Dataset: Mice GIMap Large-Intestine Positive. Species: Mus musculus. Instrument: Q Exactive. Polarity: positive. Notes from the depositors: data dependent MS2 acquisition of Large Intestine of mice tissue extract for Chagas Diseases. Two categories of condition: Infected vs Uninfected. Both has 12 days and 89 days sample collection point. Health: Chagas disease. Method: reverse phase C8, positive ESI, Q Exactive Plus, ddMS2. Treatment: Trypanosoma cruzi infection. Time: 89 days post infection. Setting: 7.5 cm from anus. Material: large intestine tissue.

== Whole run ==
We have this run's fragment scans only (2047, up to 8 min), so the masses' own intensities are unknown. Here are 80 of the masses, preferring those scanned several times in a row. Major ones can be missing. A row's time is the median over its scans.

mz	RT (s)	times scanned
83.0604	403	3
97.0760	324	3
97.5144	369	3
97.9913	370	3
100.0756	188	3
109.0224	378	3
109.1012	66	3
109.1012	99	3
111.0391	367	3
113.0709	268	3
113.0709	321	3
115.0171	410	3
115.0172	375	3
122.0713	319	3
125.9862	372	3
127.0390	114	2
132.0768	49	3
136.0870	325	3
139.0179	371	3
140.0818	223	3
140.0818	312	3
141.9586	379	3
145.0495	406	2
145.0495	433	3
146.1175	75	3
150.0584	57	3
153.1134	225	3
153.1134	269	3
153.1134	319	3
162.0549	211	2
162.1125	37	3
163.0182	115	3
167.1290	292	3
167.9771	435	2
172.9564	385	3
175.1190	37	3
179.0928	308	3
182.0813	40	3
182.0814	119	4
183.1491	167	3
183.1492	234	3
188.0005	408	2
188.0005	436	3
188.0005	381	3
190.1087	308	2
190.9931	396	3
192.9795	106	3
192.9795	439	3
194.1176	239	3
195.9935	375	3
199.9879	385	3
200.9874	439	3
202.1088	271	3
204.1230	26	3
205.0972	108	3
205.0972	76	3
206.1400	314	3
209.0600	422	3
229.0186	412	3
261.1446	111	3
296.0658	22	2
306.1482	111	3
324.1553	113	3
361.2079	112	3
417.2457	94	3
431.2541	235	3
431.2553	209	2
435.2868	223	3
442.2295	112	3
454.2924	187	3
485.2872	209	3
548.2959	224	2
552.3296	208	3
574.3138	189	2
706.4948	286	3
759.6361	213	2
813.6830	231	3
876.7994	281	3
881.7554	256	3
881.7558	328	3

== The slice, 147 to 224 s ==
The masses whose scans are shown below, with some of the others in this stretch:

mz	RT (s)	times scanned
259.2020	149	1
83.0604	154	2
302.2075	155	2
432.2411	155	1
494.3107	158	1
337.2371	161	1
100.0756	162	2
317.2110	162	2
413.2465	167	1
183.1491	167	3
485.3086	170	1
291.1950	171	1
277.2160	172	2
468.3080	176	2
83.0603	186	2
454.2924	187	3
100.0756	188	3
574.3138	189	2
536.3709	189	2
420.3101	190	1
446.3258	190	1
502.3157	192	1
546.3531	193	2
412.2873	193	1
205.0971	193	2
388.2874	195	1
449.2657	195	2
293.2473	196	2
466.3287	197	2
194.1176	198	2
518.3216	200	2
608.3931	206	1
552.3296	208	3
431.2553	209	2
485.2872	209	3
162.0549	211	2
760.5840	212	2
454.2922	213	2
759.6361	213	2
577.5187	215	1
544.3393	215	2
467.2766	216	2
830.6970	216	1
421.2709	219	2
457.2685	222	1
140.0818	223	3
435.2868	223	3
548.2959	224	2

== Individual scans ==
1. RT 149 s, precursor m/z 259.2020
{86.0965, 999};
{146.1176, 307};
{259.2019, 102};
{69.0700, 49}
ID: Ion C13H27N2O3+, likely [M+H]+ of C13H26N2O3; structure open. (p = 0.98). Class: Carboxylic acids and derivatives.
Peak assignments:
  259.2019 = C13H27N2O3+ precursor
  146.1176 = C7H16NO2+ loss of C6H11NO
  86.0965 = C5H12N+ loss of C8H15NO3
  69.0700 = C5H9+ loss of C8H18N2O3

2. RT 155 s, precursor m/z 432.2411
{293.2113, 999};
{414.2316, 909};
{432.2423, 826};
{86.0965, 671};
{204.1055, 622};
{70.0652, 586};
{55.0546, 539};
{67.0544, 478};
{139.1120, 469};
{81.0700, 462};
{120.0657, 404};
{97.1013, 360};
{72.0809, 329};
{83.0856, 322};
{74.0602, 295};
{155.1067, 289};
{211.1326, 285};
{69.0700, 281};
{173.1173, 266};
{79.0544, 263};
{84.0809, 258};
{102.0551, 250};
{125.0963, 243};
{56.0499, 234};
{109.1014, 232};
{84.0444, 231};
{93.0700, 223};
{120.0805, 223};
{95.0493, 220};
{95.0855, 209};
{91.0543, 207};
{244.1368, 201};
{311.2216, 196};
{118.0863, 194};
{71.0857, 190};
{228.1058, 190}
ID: Ion formula probably C21H38NO6S+. (p = 0.52).
Peak assignments:
  432.2423 = C21H38NO6S+ precursor
  414.2316 = C21H36NO5S+ loss of H2O
  311.2216 = C18H31O4+ loss of C3H7NO2S
  293.2113 = C18H29O3+ loss of C3H9NO3S
  244.1368 = C12H22NO2S+ loss of C9H16O4
  228.1058 = C11H18NO2S+
  211.1326 = C12H19O3+
  204.1055 = C9H18NO2S+
  173.1173 = C9H17O3+
  155.1067 = C9H15O2+
  139.1120 = C9H15O+
  125.0963 = C8H13O+
  120.0805 = C8H10N+
  120.0657 = C4H10NO3+
  118.0863 = C5H12NO2+
  109.1014 = C8H13+
  102.0551 = C4H8NO2+
  97.1013 = C7H13+
  95.0855 = C7H11+
  95.0493 = C6H7O+
  93.0700 = C7H9+
  91.0543 = C7H7+
  86.0965 = C5H12N+
  84.0809 = C5H10N+
  84.0444 = C4H6NO+
  83.0856 = C6H11+
  81.0700 = C6H9+
  79.0544 = C6H7+
  74.0602 = C3H8NO+
  72.0809 = C4H10N+
  71.0857 = C5H11+
  70.0652 = C4H8N+
  69.0700 = C5H9+
  67.0544 = C5H7+
  56.0499 = C3H6N+
  55.0546 = C4H7+

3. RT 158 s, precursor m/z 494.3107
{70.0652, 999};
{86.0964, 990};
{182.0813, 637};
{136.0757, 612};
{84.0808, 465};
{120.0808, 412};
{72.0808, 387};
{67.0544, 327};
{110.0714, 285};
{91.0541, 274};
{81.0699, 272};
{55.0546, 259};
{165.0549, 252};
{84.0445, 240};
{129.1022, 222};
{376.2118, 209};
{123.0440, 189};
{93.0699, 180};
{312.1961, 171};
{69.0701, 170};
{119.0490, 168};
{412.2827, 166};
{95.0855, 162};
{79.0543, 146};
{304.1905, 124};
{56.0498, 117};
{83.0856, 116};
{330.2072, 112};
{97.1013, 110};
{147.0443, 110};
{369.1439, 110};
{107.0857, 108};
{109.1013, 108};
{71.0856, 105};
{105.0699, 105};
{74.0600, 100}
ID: Ion C27H44NO7+, likely [M+H]+ of C27H43NO7; structure open. (p = 0.93). Class: Carboxylic acids and derivatives.
Peak assignments:
  412.2827 = C23H40O6+•
  376.2118 = C21H30NO5+ loss of C6H14O2
  330.2072 = C20H28NO3+ loss of C7H16O4
  304.1905 = C18H26NO3+ loss of C9H18O4
  182.0813 = C9H12NO3+
  165.0549 = C9H9O3+
  147.0443 = C9H7O2+
  136.0757 = C8H10NO+
  123.0440 = C7H7O2+
  120.0808 = C8H10N+
  119.0490 = C8H7O+
  109.1013 = C8H13+
  107.0857 = C8H11+
  105.0699 = C8H9+
  97.1013 = C7H13+
  95.0855 = C7H11+
  93.0699 = C7H9+
  91.0541 = C7H7+
  86.0964 = C5H12N+
  84.0808 = C5H10N+
  84.0445 = C4H6NO+
  83.0856 = C6H11+
  81.0699 = C6H9+
  79.0543 = C6H7+
  74.0600 = C3H8NO+
  72.0808 = C4H10N+
  71.0856 = C5H11+
  70.0652 = C4H8N+
  69.0701 = C5H9+
  67.0544 = C5H7+
  56.0498 = C3H6N+
  55.0546 = C4H7+

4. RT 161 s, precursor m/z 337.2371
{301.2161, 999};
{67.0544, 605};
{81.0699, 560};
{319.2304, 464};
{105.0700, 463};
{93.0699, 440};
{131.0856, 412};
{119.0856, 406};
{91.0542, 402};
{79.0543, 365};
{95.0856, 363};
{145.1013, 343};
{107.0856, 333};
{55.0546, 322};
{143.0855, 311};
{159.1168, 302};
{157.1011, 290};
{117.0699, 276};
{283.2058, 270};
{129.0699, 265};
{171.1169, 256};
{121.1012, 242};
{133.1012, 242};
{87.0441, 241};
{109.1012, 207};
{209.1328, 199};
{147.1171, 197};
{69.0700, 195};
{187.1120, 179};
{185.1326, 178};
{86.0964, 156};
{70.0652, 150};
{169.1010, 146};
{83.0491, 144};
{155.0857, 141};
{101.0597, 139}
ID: [M+H]+ of PGB1 (C20H32O4); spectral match. CCCCCC(O)C=CC1=C(CCCCCCC(=O)O)C(=O)CC1.
Peak assignments:
  301.2161 = C20H29O2+ loss of 2 H2O
  283.2058 = C20H27O+ loss of 3 H2O
  185.1326 = C14H17+
  171.1169 = C13H15+
  169.1010 = C13H13+
  159.1168 = C12H15+ loss of C8H18O4
  157.1011 = C12H13+
  155.0857 = C12H11+
  147.1171 = C11H15+ loss of C9H18O4
  145.1013 = C11H13+ loss of C9H20O4
  143.0855 = C11H11+
  133.1012 = C10H13+
  131.0856 = C10H11+
  129.0699 = C10H9+
  121.1012 = C9H13+
  119.0856 = C9H11+
  117.0699 = C9H9+
  107.0856 = C8H11+
  105.0700 = C8H9+
  95.0856 = C7H11+
  93.0699 = C7H9+
  91.0542 = C7H7+
  87.0441 = C4H7O2+
  81.0699 = C6H9+
  79.0543 = C6H7+
  69.0700 = C5H9+
  67.0544 = C5H7+
  55.0546 = C4H7+

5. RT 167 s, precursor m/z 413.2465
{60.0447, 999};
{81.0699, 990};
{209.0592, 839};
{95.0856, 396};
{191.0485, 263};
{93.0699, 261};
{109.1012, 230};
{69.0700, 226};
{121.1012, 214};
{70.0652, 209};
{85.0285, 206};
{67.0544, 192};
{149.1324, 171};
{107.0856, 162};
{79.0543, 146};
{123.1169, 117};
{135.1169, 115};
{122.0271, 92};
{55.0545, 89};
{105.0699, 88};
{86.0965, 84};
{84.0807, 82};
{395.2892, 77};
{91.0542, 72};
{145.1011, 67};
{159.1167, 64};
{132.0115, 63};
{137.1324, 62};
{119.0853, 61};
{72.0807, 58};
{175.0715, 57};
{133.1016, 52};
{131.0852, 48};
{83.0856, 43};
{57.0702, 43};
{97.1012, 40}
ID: Ion C21H37N2O4S+, likely [M+H]+ of C21H36N2O4S; structure open. (p = 0.92).
Peak assignments:
  175.0715 = C6H11N2O4+
  159.1167 = C12H15+
  149.1324 = C11H17+
  145.1011 = C11H13+
  137.1324 = C10H17+
  135.1169 = C10H15+
  133.1016 = C10H13+
  132.0115 = C4H6NO2S+
  131.0852 = C10H11+
  123.1169 = C9H15+
  122.0271 = C3H8NO2S+
  121.1012 = C9H13+
  119.0853 = C9H11+
  109.1012 = C8H13+
  107.0856 = C8H11+
  105.0699 = C8H9+
  95.0856 = C7H11+
  93.0699 = C7H9+
  91.0542 = C7H7+
  86.0965 = C5H12N+
  85.0285 = C4H5O2+
  84.0807 = C5H10N+
  83.0856 = C6H11+
  81.0699 = C6H9+
  79.0543 = C6H7+
  72.0807 = C4H10N+
  70.0652 = C4H8N+
  69.0700 = C5H9+
  67.0544 = C5H7+
  60.0447 = C2H6NO+
  57.0702 = C4H9+
  55.0545 = C4H7+
Candidates for C21H36N2O4S [M+H]+, with the chance of each:
  CC(C)=CCCC(C)=CCCC(C)=CCSCC(NC(=O)C(N)CO)C(=O)O (in silico) 0.21
  other 0.79

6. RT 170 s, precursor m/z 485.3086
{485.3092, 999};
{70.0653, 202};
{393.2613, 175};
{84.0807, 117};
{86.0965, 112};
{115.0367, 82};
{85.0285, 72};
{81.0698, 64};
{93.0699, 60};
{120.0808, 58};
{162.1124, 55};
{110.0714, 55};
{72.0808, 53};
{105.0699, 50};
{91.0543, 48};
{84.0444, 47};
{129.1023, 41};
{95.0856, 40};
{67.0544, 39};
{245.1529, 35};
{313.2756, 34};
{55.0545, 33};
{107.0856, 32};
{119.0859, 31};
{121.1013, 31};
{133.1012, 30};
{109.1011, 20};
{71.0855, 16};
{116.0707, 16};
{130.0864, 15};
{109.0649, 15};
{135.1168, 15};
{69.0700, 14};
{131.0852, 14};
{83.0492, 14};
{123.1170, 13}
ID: By mass alone: 162.1124 C7H16NO3+, 135.1168 C10H15+, 133.1012 C10H13+, 131.0852 C10H11+, 130.0864 C6H12NO2+, 129.1023 C6H13N2O+, 123.1170 C9H15+, 121.1013 C9H13+, 120.0808 C8H10N+, 119.0859 C9H11+, 116.0707 C5H10NO2+, 110.0714 C5H8N3+, 109.1011 C8H13+, 109.0649 C7H9O+, 107.0856 C8H11+, 105.0699 C8H9+, 95.0856 C7H11+, 93.0699 C7H9+, 91.0543 C7H7+, 86.0965 C5H12N+, 85.0285 C4H5O2+, 84.0807 C5H10N+, 84.0444 C4H6NO+, 83.0492 C5H7O+, 81.0698 C6H9+, 72.0808 C4H10N+, 71.0855 C5H11+, 70.0653 C4H8N+, 69.0700 C5H9+, 67.0544 C5H7+, 55.0545 C4H7+. Often a marker: 120.0808 (phenylalanine immonium), 110.0714 (histidine immonium), 91.0543 (benzyl or tropylium); isomers are possible. Tentative formulas, best first: C22H41N6O6+, score 0.15. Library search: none.

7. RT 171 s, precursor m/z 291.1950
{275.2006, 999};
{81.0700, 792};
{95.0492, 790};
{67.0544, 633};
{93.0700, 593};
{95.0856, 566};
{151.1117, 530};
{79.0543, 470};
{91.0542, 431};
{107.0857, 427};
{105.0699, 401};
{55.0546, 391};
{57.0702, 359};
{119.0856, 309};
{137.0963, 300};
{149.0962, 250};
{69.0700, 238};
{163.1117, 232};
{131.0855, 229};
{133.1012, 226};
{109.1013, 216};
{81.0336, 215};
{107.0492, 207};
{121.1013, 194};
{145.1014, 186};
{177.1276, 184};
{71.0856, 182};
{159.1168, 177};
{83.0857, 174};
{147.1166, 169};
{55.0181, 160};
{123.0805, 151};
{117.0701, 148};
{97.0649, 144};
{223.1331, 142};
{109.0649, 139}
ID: Losses from the precursor: C5H8 to 223.1331. By mass alone: 163.1117 C11H15O+, 159.1168 C12H15+, 151.1117 C10H15O+, 149.0962 C10H13O+, 147.1166 C11H15+, 145.1014 C11H13+, 137.0963 C9H13O+, 133.1012 C10H13+, 131.0855 C10H11+, 123.0805 C8H11O+, 121.1013 C9H13+, 119.0856 C9H11+, 117.0701 C9H9+, 109.1013 C8H13+, 109.0649 C7H9O+, 107.0857 C8H11+, 107.0492 C7H7O+, 105.0699 C8H9+, 97.0649 C6H9O+, 95.0856 C7H11+, 95.0492 C6H7O+, 93.0700 C7H9+, 91.0542 C7H7+, 83.0857 C6H11+, 81.0700 C6H9+, 81.0336 C5H5O+, 79.0543 C6H7+, 71.0856 C5H11+, 69.0700 C5H9+, 67.0544 C5H7+, 57.0702 C4H9+, 55.0546 C4H7+, 55.0181 C3H3O+. Often a marker: 91.0542 (benzyl or tropylium); isomers are possible. Formula: undetermined. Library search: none.

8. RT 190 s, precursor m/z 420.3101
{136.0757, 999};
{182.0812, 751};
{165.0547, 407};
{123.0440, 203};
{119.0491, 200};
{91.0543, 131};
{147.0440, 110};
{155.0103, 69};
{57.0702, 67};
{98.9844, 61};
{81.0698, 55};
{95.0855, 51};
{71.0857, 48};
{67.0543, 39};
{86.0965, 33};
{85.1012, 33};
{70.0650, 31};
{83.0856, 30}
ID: [M+H]+, C25H41NO4, CCCCCCCCCCCCCCCC(=O)NC(Cc1ccc(O)cc1)C(=O)O, Tyr-C16:0 [level 2] Chain, branch and double-bond positions are not determined.
Peak assignments:
  182.0812 = C9H12NO3+
  165.0547 = C9H9O3+
  147.0440 = C9H7O2+
  136.0757 = C8H10NO+
  123.0440 = C7H7O2+
  119.0491 = C8H7O+
  95.0855 = C7H11+
  91.0543 = C7H7+
  85.1012 = C6H13+
  83.0856 = C6H11+
  81.0698 = C6H9+
  71.0857 = C5H11+
  67.0543 = C5H7+
  57.0702 = C4H9+

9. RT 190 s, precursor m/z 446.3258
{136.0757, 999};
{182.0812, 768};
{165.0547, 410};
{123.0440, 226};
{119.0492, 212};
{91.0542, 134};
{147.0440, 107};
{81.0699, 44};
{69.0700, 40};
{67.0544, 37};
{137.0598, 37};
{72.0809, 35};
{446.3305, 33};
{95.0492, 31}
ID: Ion formula C27H44NO4+; adduct and structure open. (p = 1.00). Class: Carboxylic acids and derivatives.
Peak assignments:
  446.3305 = C27H44NO4+ precursor
  182.0812 = C9H12NO3+
  165.0547 = C9H9O3+
  147.0440 = C9H7O2+
  136.0757 = C8H10NO+
  123.0440 = C7H7O2+
  119.0492 = C8H7O+
  91.0542 = C7H7+
  81.0699 = C6H9+
  69.0700 = C5H9+

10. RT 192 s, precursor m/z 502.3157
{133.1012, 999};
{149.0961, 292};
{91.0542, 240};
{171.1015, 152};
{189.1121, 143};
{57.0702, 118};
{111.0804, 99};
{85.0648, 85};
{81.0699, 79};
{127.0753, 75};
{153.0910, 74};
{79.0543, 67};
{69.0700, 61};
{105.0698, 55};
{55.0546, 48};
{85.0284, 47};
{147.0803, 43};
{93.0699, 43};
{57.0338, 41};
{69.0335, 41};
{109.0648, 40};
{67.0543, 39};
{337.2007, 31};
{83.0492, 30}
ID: Level 3: C29H40O6 | [M+NH4]+ | CCCc1ccc(C2OC(C(O)CO)C3OC(c4ccc(CCC)cc4)OC(CCC)C3O2)cc1 or isomer. (Benzenoids > Benzene and substituted derivatives).
Peak assignments:
  189.1121 = C9H17O4+
  171.1015 = C9H15O3+
  153.0910 = C9H13O2+
  149.0961 = C10H13O+
  147.0803 = C10H11O+
  133.1012 = C10H13+
  109.0648 = C7H9O+
  105.0698 = C8H9+
  91.0542 = C7H7+
  85.0648 = C5H9O+
  79.0543 = C6H7+

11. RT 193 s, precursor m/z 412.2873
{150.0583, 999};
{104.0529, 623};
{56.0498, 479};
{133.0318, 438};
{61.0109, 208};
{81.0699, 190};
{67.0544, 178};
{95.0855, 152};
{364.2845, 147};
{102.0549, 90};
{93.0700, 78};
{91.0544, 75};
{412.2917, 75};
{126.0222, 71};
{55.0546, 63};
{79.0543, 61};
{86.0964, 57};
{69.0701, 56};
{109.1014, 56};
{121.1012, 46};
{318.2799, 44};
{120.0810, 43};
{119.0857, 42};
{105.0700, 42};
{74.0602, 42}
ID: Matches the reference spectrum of FA 18:2 amide of methionine: C23H41NO3S, ion [M+H]+. The chain is known only by its carbons and double bonds.
Peak assignments:
  412.2917 = C23H42NO3S+ precursor
  364.2845 = C22H38NO3+ loss of CH4S
  318.2799 = C21H36NO+ loss of C2H6O2S
  150.0583 = C5H12NO2S+
  133.0318 = C5H9O2S+
  121.1012 = C9H13+
  119.0857 = C9H11+
  109.1014 = C8H13+
  105.0700 = C8H9+
  104.0529 = C4H10NS+
  102.0549 = C4H8NO2+
  95.0855 = C7H11+
  93.0700 = C7H9+
  91.0544 = C7H7+
  81.0699 = C6H9+
  79.0543 = C6H7+
  74.0602 = C3H8NO+
  69.0701 = C5H9+
  67.0544 = C5H7+
  61.0109 = C2H5S+
  56.0498 = C3H6N+
  55.0546 = C4H7+

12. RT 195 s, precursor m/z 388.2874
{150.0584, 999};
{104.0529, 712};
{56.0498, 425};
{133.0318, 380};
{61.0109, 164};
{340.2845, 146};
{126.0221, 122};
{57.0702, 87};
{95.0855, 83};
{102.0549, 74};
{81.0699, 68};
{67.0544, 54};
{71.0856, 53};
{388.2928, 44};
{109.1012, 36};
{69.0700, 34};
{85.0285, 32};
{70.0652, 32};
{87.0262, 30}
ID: Met-C16:0, C21H41NO3S, [M+H]+, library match (level 2). SMILES CCCCCCCCCCCCCCCC(=O)NC(CCSC)C(=O)O Chain, branch and double-bond positions are not determined.
Peak assignments:
  340.2845 = C20H38NO3+ loss of CH4S
  150.0584 = C5H12NO2S+
  133.0318 = C5H9O2S+
  109.1012 = C8H13+
  104.0529 = C4H10NS+
  102.0549 = C4H8NO2+
  95.0855 = C7H11+
  87.0262 = C4H7S+
  85.0285 = C4H5O2+
  81.0699 = C6H9+
  71.0856 = C5H11+
  69.0700 = C5H9+
  67.0544 = C5H7+
  61.0109 = C2H5S+
  57.0702 = C4H9+
  56.0498 = C3H6N+

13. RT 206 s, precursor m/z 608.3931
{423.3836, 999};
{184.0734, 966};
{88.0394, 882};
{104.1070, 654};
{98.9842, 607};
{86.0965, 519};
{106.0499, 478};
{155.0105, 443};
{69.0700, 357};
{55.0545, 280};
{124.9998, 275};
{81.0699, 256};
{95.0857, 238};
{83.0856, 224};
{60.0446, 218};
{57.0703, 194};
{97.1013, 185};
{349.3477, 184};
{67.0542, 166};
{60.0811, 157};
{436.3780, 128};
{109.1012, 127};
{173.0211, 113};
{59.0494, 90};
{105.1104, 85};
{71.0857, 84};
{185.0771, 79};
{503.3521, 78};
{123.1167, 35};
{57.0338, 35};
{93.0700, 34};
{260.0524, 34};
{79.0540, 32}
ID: [M+H]+ of LPS 24:1, C30H58NO9P. (p = 0.95).
Peak assignments:
  436.3780 = C27H50NO3+ loss of C3H9O6P
  423.3836 = C27H51O3+ loss of C3H8NO6P
  349.3477 = C24H45O+
  184.0734 = C5H15NO4P+
  173.0211 = C3H10O6P+
  155.0105 = C3H8O5P+
  124.9998 = C2H6O4P+
  109.1012 = C8H13+
  106.0499 = C3H8NO3+
  104.1070 = C5H14NO+
  98.9842 = H4O4P+
  97.1013 = C7H13+
  95.0857 = C7H11+
  88.0394 = C3H6NO2+
  86.0965 = C5H12N+
  83.0856 = C6H11+
  81.0699 = C6H9+
  71.0857 = C5H11+
  69.0700 = C5H9+
  67.0542 = C5H7+
  60.0811 = C3H10N+
  60.0446 = C2H6NO+
  59.0494 = C3H7O+
  57.0703 = C4H9+
  55.0545 = C4H7+

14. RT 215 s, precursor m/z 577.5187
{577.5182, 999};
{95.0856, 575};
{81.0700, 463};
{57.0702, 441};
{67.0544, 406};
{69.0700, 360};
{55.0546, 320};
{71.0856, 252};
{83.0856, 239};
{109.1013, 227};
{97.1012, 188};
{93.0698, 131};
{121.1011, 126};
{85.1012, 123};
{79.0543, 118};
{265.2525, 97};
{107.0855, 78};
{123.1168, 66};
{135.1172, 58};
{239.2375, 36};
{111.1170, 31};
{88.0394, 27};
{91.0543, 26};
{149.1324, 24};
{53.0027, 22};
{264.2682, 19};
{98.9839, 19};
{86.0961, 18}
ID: Ion formula probably C37H69O4+.
Peak assignments:
  577.5182 = C37H69O4+ precursor
  265.2525 = C18H33O+
  239.2375 = C16H31O+
  149.1324 = C11H17+
  135.1172 = C10H15+
  123.1168 = C9H15+
  121.1011 = C9H13+
  111.1170 = C8H15+
  109.1013 = C8H13+
  107.0855 = C8H11+
  97.1012 = C7H13+
  95.0856 = C7H11+
  93.0698 = C7H9+
  91.0543 = C7H7+
  85.1012 = C6H13+
  83.0856 = C6H11+
  81.0700 = C6H9+
  79.0543 = C6H7+
  71.0856 = C5H11+
  69.0700 = C5H9+
  67.0544 = C5H7+
  57.0702 = C4H9+
  55.0546 = C4H7+

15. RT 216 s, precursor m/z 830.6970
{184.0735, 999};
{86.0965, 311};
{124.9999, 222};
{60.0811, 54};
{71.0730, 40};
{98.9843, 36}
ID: [M+H]+ of PC O-40:1, C48H96NO7P (rule-based lipid annotation).
Peak assignments:
  184.0735 = C5H15NO4P+
  124.9999 = C2H6O4P+
  86.0965 = C5H12N+
  60.0811 = C3H10N+

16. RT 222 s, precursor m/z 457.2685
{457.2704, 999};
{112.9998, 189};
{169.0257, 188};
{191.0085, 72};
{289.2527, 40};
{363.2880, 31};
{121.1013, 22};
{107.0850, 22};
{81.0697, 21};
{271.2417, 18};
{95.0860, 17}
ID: Ion C22H43NaO6P+, likely [M+Na]+ of C22H43O6P; structure open. Another ion of the same compound would help confirm this. (p = 0.91).
Peak assignments:
  457.2704 = C22H43NaO6P+ precursor
  363.2880 = C21H40NaO3+ loss of CH3O3P
  289.2527 = C20H33O+
  271.2417 = C20H31+
  191.0085 = C4H9NaO5P+
  121.1013 = C9H13+
  107.0850 = C8H11+
  95.0860 = C7H11+
  81.0697 = C6H9+

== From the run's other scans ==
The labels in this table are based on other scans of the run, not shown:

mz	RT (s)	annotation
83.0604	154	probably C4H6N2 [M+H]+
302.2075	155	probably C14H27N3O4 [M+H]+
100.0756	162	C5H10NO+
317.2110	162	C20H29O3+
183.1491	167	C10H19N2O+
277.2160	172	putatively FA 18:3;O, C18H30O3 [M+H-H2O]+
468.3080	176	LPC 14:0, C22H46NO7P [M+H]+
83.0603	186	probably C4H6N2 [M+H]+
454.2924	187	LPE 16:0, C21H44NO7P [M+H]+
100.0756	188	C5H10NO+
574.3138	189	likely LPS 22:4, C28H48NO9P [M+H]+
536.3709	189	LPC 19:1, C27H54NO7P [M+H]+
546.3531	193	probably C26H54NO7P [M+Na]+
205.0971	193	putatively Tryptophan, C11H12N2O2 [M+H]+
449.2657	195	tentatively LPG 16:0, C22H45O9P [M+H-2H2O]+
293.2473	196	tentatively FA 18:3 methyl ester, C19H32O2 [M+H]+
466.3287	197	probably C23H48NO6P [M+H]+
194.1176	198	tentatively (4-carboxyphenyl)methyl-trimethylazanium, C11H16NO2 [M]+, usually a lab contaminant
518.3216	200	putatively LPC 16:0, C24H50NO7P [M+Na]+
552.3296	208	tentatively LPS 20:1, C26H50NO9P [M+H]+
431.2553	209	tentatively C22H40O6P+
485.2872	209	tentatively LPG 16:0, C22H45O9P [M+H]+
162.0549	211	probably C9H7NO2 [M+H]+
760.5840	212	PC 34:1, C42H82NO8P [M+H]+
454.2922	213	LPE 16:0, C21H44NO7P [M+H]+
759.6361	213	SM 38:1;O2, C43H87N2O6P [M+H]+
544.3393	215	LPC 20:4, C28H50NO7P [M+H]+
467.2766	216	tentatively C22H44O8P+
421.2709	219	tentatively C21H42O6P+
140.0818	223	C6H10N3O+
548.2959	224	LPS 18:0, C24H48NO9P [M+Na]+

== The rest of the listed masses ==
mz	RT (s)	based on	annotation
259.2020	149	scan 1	probably C13H26N2O3 [M+H]+
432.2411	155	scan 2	tentatively C21H38NO6S+
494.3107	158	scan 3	probably C27H43NO7 [M+H]+
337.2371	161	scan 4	putatively PGB1, C20H32O4 [M+H]+
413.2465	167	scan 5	probably C21H36N2O4S [M+H]+
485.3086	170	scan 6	unknown
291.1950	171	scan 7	unknown
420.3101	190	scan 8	putatively Tyr-C16:0 or an isomer, C25H41NO4 [M+H]+
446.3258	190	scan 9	C27H44NO4+
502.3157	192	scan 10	tentatively CCCc1ccc(C2OC(C(O)CO)C3OC(c4ccc(CCC)cc4)OC(CCC)C3O2)cc1 or an isomer, C29H40O6 [M+NH4]+
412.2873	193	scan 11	putatively FA 18:2 amide of methionine, C23H41NO3S [M+H]+
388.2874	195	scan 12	putatively Met-C16:0 or an isomer, C21H41NO3S [M+H]+
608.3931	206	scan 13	LPS 24:1, C30H58NO9P [M+H]+
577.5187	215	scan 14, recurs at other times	tentatively C37H69O4+ (perhaps background, or a peak's tail)
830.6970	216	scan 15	PC O-40:1, C48H96NO7P [M+H]+
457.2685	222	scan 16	probably C22H43O6P [M+Na]+
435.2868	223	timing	probably [M+H]+ of the molecule that gives 457.2685 (C22H43O6P)

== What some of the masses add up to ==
- At 222 s, 2 masses probably come from one molecule, C22H43O6P: 457.2685 [M+Na]+ and 435.2868 [M+H]+.